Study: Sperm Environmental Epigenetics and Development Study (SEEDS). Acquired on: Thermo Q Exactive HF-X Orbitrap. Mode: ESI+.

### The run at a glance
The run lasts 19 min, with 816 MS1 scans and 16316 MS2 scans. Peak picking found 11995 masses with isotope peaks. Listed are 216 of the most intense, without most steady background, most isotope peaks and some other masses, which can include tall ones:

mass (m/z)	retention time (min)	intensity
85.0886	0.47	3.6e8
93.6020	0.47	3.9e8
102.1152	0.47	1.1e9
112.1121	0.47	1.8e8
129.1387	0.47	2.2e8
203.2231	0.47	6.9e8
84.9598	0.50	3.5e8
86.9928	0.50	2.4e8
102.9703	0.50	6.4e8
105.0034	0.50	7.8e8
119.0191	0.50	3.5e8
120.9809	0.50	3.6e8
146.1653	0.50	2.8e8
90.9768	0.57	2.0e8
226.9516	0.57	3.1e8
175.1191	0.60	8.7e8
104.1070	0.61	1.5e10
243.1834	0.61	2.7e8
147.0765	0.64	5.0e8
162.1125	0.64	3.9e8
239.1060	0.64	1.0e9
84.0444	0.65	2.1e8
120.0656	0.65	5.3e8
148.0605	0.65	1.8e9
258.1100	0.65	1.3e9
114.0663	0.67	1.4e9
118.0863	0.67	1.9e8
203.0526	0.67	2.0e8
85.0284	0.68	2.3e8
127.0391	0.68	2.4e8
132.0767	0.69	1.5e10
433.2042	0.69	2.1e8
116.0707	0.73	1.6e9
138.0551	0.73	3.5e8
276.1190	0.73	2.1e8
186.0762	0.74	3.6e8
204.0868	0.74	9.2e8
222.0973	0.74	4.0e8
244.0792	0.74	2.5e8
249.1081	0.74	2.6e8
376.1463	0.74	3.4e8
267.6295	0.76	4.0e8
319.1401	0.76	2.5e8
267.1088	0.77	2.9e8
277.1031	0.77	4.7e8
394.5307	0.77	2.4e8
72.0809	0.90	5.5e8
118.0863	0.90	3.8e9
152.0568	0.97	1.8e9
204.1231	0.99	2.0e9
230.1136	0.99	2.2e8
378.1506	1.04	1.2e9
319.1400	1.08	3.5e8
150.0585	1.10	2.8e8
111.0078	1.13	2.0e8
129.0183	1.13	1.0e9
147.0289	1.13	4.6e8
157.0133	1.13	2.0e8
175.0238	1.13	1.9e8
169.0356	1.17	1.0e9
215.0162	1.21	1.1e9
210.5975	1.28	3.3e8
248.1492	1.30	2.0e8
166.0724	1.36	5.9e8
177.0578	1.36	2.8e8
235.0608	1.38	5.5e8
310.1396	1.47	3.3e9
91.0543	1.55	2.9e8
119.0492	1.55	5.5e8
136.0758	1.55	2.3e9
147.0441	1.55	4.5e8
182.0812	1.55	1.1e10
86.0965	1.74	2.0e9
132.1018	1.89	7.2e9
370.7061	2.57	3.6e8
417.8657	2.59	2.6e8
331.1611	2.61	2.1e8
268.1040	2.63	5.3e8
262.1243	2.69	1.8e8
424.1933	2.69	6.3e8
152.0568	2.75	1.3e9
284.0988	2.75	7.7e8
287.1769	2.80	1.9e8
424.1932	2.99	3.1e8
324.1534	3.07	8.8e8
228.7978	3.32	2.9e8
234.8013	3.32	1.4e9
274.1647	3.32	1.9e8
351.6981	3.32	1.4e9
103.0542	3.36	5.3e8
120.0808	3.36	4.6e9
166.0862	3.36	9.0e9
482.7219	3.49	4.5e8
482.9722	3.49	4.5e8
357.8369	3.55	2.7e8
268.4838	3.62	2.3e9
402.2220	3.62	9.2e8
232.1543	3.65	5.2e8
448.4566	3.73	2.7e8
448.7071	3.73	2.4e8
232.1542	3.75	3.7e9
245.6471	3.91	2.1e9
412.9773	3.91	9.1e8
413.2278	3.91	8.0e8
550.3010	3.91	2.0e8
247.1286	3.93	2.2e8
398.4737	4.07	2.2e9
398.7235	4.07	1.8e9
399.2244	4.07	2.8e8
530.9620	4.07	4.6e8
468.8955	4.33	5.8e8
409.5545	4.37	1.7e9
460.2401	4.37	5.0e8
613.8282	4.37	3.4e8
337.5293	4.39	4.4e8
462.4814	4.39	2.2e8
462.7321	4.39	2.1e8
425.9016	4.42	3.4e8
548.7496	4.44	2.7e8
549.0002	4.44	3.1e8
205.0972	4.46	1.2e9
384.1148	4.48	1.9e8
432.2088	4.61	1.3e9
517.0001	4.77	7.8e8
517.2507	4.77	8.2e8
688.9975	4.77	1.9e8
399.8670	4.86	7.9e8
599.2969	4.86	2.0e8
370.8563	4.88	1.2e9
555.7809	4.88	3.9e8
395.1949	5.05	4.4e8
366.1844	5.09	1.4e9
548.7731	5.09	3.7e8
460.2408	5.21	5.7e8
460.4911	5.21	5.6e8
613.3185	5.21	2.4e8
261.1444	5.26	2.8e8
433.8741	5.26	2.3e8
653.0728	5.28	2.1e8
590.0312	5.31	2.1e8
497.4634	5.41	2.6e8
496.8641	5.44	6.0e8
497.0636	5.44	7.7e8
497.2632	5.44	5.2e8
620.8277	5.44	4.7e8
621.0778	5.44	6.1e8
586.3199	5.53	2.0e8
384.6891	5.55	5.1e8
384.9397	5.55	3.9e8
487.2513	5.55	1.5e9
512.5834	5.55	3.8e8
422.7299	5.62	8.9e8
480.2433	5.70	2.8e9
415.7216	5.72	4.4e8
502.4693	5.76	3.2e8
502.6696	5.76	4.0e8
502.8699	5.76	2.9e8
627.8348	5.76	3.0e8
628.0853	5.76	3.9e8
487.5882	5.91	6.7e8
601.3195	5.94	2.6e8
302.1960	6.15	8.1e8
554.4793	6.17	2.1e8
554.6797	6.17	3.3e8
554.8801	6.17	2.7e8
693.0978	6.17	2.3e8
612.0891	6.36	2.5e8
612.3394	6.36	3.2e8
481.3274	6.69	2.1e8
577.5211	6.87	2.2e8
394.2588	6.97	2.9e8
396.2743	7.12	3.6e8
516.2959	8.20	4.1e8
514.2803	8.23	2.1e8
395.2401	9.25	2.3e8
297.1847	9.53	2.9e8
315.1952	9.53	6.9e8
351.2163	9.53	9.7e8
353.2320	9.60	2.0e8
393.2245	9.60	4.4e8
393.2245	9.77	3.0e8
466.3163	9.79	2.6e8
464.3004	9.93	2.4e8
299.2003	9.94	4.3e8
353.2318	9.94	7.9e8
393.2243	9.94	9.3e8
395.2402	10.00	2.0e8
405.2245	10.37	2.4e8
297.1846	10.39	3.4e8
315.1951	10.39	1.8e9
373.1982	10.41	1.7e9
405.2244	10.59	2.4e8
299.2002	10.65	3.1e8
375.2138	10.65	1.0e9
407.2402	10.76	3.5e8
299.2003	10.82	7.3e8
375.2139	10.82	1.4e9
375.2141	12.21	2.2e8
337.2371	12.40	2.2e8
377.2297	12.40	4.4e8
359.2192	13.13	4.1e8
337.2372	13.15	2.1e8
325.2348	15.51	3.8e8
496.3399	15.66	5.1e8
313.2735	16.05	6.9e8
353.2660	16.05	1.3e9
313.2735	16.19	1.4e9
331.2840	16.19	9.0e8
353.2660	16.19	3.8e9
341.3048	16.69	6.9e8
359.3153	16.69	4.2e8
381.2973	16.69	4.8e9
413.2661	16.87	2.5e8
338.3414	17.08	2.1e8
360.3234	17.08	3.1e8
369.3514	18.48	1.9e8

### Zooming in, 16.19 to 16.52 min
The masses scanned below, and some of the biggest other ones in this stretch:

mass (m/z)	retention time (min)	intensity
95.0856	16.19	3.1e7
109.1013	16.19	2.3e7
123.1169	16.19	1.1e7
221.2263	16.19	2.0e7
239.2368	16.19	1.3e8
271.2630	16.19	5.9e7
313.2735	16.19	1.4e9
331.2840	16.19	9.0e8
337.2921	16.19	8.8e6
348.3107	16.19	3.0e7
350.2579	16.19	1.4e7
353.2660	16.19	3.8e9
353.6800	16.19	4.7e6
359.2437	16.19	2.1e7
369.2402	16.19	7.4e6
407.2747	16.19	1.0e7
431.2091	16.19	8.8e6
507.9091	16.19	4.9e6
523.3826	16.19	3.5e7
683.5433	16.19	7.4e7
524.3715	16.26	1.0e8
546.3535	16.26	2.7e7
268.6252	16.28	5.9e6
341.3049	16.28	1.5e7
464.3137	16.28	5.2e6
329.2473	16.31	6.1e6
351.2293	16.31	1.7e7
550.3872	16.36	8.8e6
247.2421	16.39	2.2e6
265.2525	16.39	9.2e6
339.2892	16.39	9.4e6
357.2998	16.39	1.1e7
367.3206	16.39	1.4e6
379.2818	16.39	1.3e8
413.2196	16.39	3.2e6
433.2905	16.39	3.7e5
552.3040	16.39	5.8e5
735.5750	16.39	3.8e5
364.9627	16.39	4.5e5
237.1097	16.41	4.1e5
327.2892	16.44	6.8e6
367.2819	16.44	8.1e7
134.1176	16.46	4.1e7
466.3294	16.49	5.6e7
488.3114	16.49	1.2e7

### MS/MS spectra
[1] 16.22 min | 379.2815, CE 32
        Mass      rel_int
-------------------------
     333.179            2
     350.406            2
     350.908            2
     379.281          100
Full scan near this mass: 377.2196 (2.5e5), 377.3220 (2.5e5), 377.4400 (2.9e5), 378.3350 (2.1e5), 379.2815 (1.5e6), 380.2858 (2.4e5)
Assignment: The ion is C21H40NaO4+. Another ion of the same compound would help confirm this.

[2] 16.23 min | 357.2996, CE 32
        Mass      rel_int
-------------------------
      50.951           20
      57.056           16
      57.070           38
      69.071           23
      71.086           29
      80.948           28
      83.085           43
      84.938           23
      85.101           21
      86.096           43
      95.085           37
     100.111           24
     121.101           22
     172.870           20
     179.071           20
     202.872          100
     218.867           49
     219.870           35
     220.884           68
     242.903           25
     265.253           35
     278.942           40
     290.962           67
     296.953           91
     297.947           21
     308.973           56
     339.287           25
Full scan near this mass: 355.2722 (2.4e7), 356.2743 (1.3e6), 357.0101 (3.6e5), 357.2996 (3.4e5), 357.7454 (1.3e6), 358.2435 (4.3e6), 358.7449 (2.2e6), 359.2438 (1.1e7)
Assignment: Comes out with scan 1, and the two masses fit one molecule, C21H40O4, as [M+Na]+ there and [M+H]+ here. Going by this scan only: Small ions: 121.101 C9H13+, 86.096 C5H12N+, 83.085 C6H11+, 71.086 C5H11+, 57.070 C4H9+. Possible markers: 86.096 (leucine or isoleucine immonium). No confident formula. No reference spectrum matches. The spectrum may be mixed.

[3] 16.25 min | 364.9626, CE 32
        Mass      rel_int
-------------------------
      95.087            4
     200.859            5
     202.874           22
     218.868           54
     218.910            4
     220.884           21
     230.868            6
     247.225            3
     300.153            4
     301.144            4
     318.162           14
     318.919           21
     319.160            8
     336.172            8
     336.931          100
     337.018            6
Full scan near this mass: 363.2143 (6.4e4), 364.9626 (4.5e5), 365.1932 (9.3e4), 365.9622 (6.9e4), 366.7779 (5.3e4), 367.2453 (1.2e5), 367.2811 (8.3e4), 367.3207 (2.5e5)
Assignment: Reads as inorganic or metal-containing ion. Estimated probability 0.80.

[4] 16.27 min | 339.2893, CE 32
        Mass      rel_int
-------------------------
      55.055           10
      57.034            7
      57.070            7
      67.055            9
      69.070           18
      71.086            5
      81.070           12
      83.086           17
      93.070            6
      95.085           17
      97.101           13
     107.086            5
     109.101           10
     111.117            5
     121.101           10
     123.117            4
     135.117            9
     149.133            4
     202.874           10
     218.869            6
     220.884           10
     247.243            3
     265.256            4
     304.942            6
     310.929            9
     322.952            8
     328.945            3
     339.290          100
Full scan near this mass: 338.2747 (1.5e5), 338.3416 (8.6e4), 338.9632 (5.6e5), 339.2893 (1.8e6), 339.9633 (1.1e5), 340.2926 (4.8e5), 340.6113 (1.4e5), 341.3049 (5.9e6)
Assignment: The ion is C21H39O3+. Estimated probability 1.00. Class: Glycerolipids.
Peak formulas, by exact mass:
- 339.290 C21H39O3+ (precursor)
- 247.243 C18H31+
- 149.133 C11H17+
- 135.117 C10H15+
- 123.117 C9H15+
- 121.101 C9H13+
- 111.117 C8H15+
- 109.101 C8H13+
- 107.086 C8H11+
- 97.101 C7H13+
- 95.085 C7H11+
- 93.070 C7H9+
- 83.086 C6H11+
- 81.070 C6H9+
- 71.086 C5H11+
- 69.070 C5H9+
- 67.055 C5H7+
- 57.070 C4H9+
- 57.034 C3H5O+
- 55.055 C4H7+

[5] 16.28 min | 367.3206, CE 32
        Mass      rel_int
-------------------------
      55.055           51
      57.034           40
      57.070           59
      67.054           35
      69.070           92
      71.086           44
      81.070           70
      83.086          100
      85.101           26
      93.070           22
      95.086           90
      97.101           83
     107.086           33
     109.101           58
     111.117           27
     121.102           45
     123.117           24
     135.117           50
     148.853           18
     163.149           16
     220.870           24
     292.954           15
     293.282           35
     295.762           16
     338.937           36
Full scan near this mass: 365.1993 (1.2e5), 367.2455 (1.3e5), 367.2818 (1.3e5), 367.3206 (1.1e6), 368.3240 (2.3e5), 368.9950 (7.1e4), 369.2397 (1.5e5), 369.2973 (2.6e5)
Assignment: The ion is C23H43O3+. Estimated probability 1.00. Class: Glycerolipids.
Peak formulas, by exact mass:
- 163.149 C12H19+
- 135.117 C10H15+
- 123.117 C9H15+
- 121.102 C9H13+
- 111.117 C8H15+
- 109.101 C8H13+
- 107.086 C8H11+
- 97.101 C7H13+
- 95.086 C7H11+
- 93.070 C7H9+
- 85.101 C6H13+
- 83.086 C6H11+
- 81.070 C6H9+
- 71.086 C5H11+
- 69.070 C5H9+
- 67.054 C5H7+
- 57.070 C4H9+
- 57.034 C3H5O+
- 55.055 C4H7+

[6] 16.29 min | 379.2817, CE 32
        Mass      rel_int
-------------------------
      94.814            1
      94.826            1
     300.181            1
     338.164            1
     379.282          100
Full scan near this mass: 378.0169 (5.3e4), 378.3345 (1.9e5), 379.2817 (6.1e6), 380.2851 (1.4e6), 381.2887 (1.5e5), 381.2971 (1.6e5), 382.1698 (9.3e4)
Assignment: The ion is C21H40NaO4+. Another ion of the same compound would help confirm this.

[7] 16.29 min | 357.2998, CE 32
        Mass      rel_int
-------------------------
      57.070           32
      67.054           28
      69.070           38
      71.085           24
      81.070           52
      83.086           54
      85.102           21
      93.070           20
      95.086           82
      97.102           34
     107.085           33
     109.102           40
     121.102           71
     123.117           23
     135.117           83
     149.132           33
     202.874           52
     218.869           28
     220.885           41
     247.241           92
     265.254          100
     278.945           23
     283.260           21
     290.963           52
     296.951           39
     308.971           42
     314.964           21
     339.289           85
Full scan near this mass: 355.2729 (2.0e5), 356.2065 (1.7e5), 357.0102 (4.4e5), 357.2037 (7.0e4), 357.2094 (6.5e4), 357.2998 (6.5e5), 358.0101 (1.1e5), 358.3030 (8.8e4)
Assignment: Elutes with scan 1, and together they fit one molecule, C21H40O4, as [M+Na]+ there and [M+H]+ here. The ion is then C21H41O4+.
Peak formulas, by exact mass:
- 339.289 C21H39O3+
- 149.132 C11H17+
- 135.117 C10H15+
- 123.117 C9H15+
- 121.102 C9H13+
- 109.102 C8H13+
- 107.085 C8H11+
- 97.102 C7H13+
- 95.086 C7H11+
- 93.070 C7H9+
- 85.102 C6H13+
- 83.086 C6H11+
- 81.070 C6H9+
- 71.085 C5H11+
- 69.070 C5H9+
- 67.054 C5H7+
- 57.070 C4H9+

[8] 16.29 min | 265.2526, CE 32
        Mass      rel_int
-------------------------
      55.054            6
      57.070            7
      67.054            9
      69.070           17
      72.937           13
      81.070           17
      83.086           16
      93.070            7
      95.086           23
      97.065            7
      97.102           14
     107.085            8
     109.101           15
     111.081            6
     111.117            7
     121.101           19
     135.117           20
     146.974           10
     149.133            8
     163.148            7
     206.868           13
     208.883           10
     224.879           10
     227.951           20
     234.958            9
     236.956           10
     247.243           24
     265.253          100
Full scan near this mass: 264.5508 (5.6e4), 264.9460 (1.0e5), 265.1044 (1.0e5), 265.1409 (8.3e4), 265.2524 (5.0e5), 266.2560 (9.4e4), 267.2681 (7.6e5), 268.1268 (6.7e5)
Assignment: The ion is C18H33O+. Estimated probability 1.00.
Peak formulas, by exact mass:
- 265.253 C18H33O+ (precursor)
- 247.243 C18H31+
- 163.148 C12H19+
- 149.133 C11H17+
- 135.117 C10H15+
- 121.101 C9H13+
- 111.117 C8H15+
- 111.081 C7H11O+
- 109.101 C8H13+
- 107.085 C8H11+
- 97.102 C7H13+
- 97.065 C6H9O+
- 95.086 C7H11+
- 93.070 C7H9+
- 83.086 C6H11+
- 81.070 C6H9+
- 69.070 C5H9+
- 67.054 C5H7+
- 57.070 C4H9+
- 55.054 C4H7+

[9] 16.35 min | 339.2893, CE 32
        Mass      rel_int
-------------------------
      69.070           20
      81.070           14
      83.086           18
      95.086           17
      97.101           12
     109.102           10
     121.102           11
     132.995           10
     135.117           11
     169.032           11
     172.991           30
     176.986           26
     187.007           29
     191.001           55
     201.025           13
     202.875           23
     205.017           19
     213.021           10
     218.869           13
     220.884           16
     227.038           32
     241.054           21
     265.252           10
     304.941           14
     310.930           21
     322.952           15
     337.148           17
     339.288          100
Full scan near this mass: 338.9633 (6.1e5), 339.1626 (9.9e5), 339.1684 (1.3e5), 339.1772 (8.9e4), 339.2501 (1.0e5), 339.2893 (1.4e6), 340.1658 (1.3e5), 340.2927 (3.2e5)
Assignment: The ion is C21H39O3+. A better scan would help confirm this. Much of the strong signal is not assigned to this ion. The spectrum may be mixed.

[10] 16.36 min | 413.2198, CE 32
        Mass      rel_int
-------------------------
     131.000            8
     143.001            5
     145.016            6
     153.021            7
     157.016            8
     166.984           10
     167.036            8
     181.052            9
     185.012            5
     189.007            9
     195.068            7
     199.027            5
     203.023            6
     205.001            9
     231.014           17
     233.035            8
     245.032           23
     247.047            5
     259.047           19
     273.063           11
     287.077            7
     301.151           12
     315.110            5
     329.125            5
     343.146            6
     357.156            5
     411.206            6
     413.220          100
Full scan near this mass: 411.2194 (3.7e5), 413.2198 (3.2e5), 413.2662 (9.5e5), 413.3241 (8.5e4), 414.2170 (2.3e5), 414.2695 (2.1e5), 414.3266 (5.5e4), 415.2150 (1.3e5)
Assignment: No confident formula. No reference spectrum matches. The spectrum may be mixed.

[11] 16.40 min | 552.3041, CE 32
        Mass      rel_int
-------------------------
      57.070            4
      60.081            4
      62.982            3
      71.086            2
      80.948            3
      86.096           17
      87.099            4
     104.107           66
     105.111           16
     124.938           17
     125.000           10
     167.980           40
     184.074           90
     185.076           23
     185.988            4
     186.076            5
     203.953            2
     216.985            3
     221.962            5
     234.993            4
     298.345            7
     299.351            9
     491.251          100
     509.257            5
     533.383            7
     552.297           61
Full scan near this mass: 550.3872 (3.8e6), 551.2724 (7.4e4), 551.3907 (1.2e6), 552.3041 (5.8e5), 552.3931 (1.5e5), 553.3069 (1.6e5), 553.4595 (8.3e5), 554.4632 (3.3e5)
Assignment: Small ions: 104.107 C5H14NO+, 86.096 C5H12N+. Possible markers: 104.107 (choline). Candidate ion formulas, none certain: C29H43N3NaO6+, score 0.10. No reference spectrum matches.

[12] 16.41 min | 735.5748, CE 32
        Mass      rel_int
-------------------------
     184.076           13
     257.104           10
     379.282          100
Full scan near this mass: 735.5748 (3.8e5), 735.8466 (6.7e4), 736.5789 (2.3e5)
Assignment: Appears at about the same time as scan 1, and the two masses fit one molecule, C21H40O4, as [M+Na]+ there and [2M+Na]+ here. Tentatively the lipid MG 18:1 (C21H40O4, [2M+Na]+). Another ion of the same compound would help confirm this. Estimated probability 0.63.
Peak formulas, by exact mass:
- 379.282 C21H40NaO4+

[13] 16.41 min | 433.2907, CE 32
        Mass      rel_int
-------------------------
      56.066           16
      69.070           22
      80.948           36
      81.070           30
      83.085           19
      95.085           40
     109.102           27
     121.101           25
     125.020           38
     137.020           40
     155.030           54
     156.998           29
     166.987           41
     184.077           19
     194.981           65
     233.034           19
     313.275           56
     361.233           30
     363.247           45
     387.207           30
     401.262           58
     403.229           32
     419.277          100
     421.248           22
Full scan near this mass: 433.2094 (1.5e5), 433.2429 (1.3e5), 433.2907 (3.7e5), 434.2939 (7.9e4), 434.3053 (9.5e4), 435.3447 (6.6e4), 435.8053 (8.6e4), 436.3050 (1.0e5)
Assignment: Small ions: 121.101 C9H13+, 109.102 C8H13+, 95.085 C7H11+, 83.085 C6H11+, 81.070 C6H9+, 69.070 C5H9+. No confident formula. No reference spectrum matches.

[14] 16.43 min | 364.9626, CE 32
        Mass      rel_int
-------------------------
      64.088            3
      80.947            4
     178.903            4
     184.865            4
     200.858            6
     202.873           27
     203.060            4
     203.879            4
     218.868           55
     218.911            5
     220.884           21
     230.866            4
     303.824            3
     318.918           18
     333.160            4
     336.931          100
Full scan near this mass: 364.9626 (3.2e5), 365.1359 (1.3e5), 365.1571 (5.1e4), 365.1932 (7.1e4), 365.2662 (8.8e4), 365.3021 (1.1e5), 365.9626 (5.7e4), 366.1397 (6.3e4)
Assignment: Reads as inorganic or metal-containing ion. Estimated probability 0.80. The spectrum may be mixed.

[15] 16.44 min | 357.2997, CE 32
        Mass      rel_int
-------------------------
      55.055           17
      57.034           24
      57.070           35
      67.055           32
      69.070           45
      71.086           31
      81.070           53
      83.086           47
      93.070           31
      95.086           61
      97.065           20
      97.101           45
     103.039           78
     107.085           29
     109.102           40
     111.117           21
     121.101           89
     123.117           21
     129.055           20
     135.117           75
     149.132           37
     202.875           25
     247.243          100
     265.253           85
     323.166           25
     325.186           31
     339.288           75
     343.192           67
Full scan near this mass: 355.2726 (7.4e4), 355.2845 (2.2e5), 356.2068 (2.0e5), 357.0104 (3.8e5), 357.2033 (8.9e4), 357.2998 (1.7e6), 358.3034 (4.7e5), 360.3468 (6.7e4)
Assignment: Elutes with scan 12, and the two masses fit one molecule, C21H40O4, as [2M+Na]+ there and [M+H]+ here. Tentative: MG 18:1 (C21H40O4, [M+H]+).
Peak formulas, by exact mass:
- 265.253 C18H33O+
- 247.243 C18H31+
- 149.132 C11H17+
- 135.117 C10H15+
- 123.117 C9H15+
- 121.101 C9H13+
- 111.117 C8H15+
- 109.102 C8H13+
- 107.085 C8H11+
- 97.101 C7H13+
- 97.065 C6H9O+
- 95.086 C7H11+
- 93.070 C7H9+
- 83.086 C6H11+
- 81.070 C6H9+
- 71.086 C5H11+
- 69.070 C5H9+
- 67.055 C5H7+
- 57.070 C4H9+
- 57.034 C3H5O+
- 55.055 C4H7+

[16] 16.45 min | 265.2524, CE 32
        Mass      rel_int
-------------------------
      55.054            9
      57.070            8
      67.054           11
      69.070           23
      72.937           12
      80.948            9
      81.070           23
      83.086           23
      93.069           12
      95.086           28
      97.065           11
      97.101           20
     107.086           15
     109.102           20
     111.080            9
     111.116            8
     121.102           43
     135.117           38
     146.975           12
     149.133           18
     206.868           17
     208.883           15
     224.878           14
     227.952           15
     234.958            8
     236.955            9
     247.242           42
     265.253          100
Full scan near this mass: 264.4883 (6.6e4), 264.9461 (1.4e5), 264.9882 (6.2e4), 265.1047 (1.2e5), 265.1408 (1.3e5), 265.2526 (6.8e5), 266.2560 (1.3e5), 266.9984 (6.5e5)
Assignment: The ion is C18H33O+. Estimated probability 1.00. Class: Fatty Acyls. Possibly formed in the source.
Peak formulas, by exact mass:
- 265.253 C18H33O+ (precursor)
- 247.242 C18H31+
- 149.133 C11H17+
- 135.117 C10H15+
- 121.102 C9H13+
- 111.116 C8H15+
- 111.080 C7H11O+
- 109.102 C8H13+
- 107.086 C8H11+
- 97.101 C7H13+
- 97.065 C6H9O+
- 95.086 C7H11+
- 93.069 C7H9+
- 83.086 C6H11+
- 81.070 C6H9+
- 69.070 C5H9+
- 67.054 C5H7+
- 57.070 C4H9+
- 55.054 C4H7+

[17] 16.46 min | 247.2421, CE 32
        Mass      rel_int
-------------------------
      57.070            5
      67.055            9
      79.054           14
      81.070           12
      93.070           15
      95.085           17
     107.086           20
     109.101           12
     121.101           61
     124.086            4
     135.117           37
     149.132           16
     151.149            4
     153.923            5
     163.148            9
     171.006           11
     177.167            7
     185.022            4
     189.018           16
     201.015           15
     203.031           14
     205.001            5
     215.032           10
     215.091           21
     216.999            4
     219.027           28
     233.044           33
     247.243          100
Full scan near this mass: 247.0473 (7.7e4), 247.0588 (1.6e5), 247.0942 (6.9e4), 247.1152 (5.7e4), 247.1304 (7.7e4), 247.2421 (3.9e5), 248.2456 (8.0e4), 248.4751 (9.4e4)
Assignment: Elutes with scan 4, whose fragments include this mass, so it may be a piece broken off in the ion source. Going by this scan only: The ion is C18H31+. Possibly formed in the source. Estimated probability 0.95.
Peak formulas, by exact mass:
- 247.243 C18H31+ (precursor)
- 163.148 C12H19+
- 151.149 C11H19+
- 149.132 C11H17+
- 135.117 C10H15+
- 121.101 C9H13+
- 109.101 C8H13+
- 107.086 C8H11+
- 95.085 C7H11+
- 93.070 C7H9+
- 81.070 C6H9+
- 79.054 C6H7+
- 67.055 C5H7+
- 57.070 C4H9+

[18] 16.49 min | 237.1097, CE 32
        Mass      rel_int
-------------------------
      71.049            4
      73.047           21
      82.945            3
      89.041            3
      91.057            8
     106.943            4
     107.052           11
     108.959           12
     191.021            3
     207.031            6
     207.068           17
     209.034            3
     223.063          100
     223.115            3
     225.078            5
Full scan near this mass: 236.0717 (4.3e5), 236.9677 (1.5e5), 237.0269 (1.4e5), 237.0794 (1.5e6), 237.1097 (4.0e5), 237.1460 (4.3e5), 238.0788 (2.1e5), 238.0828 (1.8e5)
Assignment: Reads as siloxane background ion. Estimated probability 0.95. The spectrum may be mixed.

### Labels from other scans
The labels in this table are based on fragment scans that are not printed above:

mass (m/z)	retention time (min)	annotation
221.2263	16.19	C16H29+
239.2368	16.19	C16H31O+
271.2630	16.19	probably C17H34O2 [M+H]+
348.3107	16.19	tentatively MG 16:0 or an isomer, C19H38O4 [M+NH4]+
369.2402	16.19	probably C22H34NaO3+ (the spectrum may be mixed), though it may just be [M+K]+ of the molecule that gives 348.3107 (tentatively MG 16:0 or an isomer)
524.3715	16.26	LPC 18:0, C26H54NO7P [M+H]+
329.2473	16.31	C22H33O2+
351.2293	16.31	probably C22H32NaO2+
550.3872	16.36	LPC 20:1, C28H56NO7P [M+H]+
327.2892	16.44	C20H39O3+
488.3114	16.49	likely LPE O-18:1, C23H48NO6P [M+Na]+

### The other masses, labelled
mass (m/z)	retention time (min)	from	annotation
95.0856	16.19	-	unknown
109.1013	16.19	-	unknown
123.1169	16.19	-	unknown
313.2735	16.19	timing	probably [M+H-H2O]+ of the molecule that gives 348.3107 (tentatively MG 16:0 or an isomer)
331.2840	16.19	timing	probably [M+H]+ of the molecule that gives 348.3107 (tentatively MG 16:0 or an isomer)
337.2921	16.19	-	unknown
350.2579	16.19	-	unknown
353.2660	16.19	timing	probably [M+Na]+ of the molecule that gives 348.3107 (tentatively MG 16:0 or an isomer)
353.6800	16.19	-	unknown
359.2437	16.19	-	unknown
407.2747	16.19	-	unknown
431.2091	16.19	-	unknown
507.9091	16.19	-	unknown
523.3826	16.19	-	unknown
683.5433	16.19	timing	probably [2M+Na]+ of the molecule that gives 348.3107 (tentatively MG 16:0 or an isomer)
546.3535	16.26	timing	probably [M+Na]+ of the molecule that gives 524.3715 (LPC 18:0)
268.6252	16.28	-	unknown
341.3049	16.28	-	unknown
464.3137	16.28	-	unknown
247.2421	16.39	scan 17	C18H31+
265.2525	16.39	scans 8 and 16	C18H33O+
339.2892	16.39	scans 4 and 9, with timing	probably [M+H-H2O]+ of the molecule that gives 357.2998 (tentatively MG 18:1 or an isomer)
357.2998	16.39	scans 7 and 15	tentatively MG 18:1 or an isomer, C21H40O4 [M+H]+
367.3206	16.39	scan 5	C23H43O3+
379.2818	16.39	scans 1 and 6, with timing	probably [M+Na]+ of the molecule that gives 357.2998 (tentatively MG 18:1 or an isomer)
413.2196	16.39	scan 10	unknown
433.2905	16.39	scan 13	unknown
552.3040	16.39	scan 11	unknown
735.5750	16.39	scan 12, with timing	probably [2M+Na]+ of the molecule that gives 357.2998 (tentatively MG 18:1 or an isomer)
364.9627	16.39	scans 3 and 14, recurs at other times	probably an inorganic or metal-containing ion (perhaps background, or a peak's tail)
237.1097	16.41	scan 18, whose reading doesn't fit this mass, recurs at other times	unknown (perhaps background, or a peak's tail)
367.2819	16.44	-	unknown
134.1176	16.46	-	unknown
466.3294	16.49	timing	probably [M+H]+ of the molecule that gives 488.3114 (likely LPE O-18:1)

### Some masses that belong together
- At 16.19 min, 5 masses probably come from one molecule, tentatively MG 16:0 or an isomer (C19H38O4): 348.3107 [M+NH4]+, 331.2840 [M+H]+, 353.2660 [M+Na]+, 313.2735 [M+H-H2O]+ and 683.5433 [2M+Na]+.
- At 16.26 min, 2 masses probably come from one molecule, LPC 18:0 (C26H54NO7P): 524.3715 [M+H]+ and 546.3535 [M+Na]+.
- At 16.39 min, 4 masses probably come from one molecule, tentatively MG 18:1 or an isomer (C21H40O4): 357.2998 [M+H]+, 379.2818 [M+Na]+, 339.2892 [M+H-H2O]+ and 735.5750 [2M+Na]+.
- At 16.49 min, 2 masses probably come from one molecule, likely LPE O-18:1 (C23H48NO6P): 488.3114 [M+Na]+ and 466.3294 [M+H]+.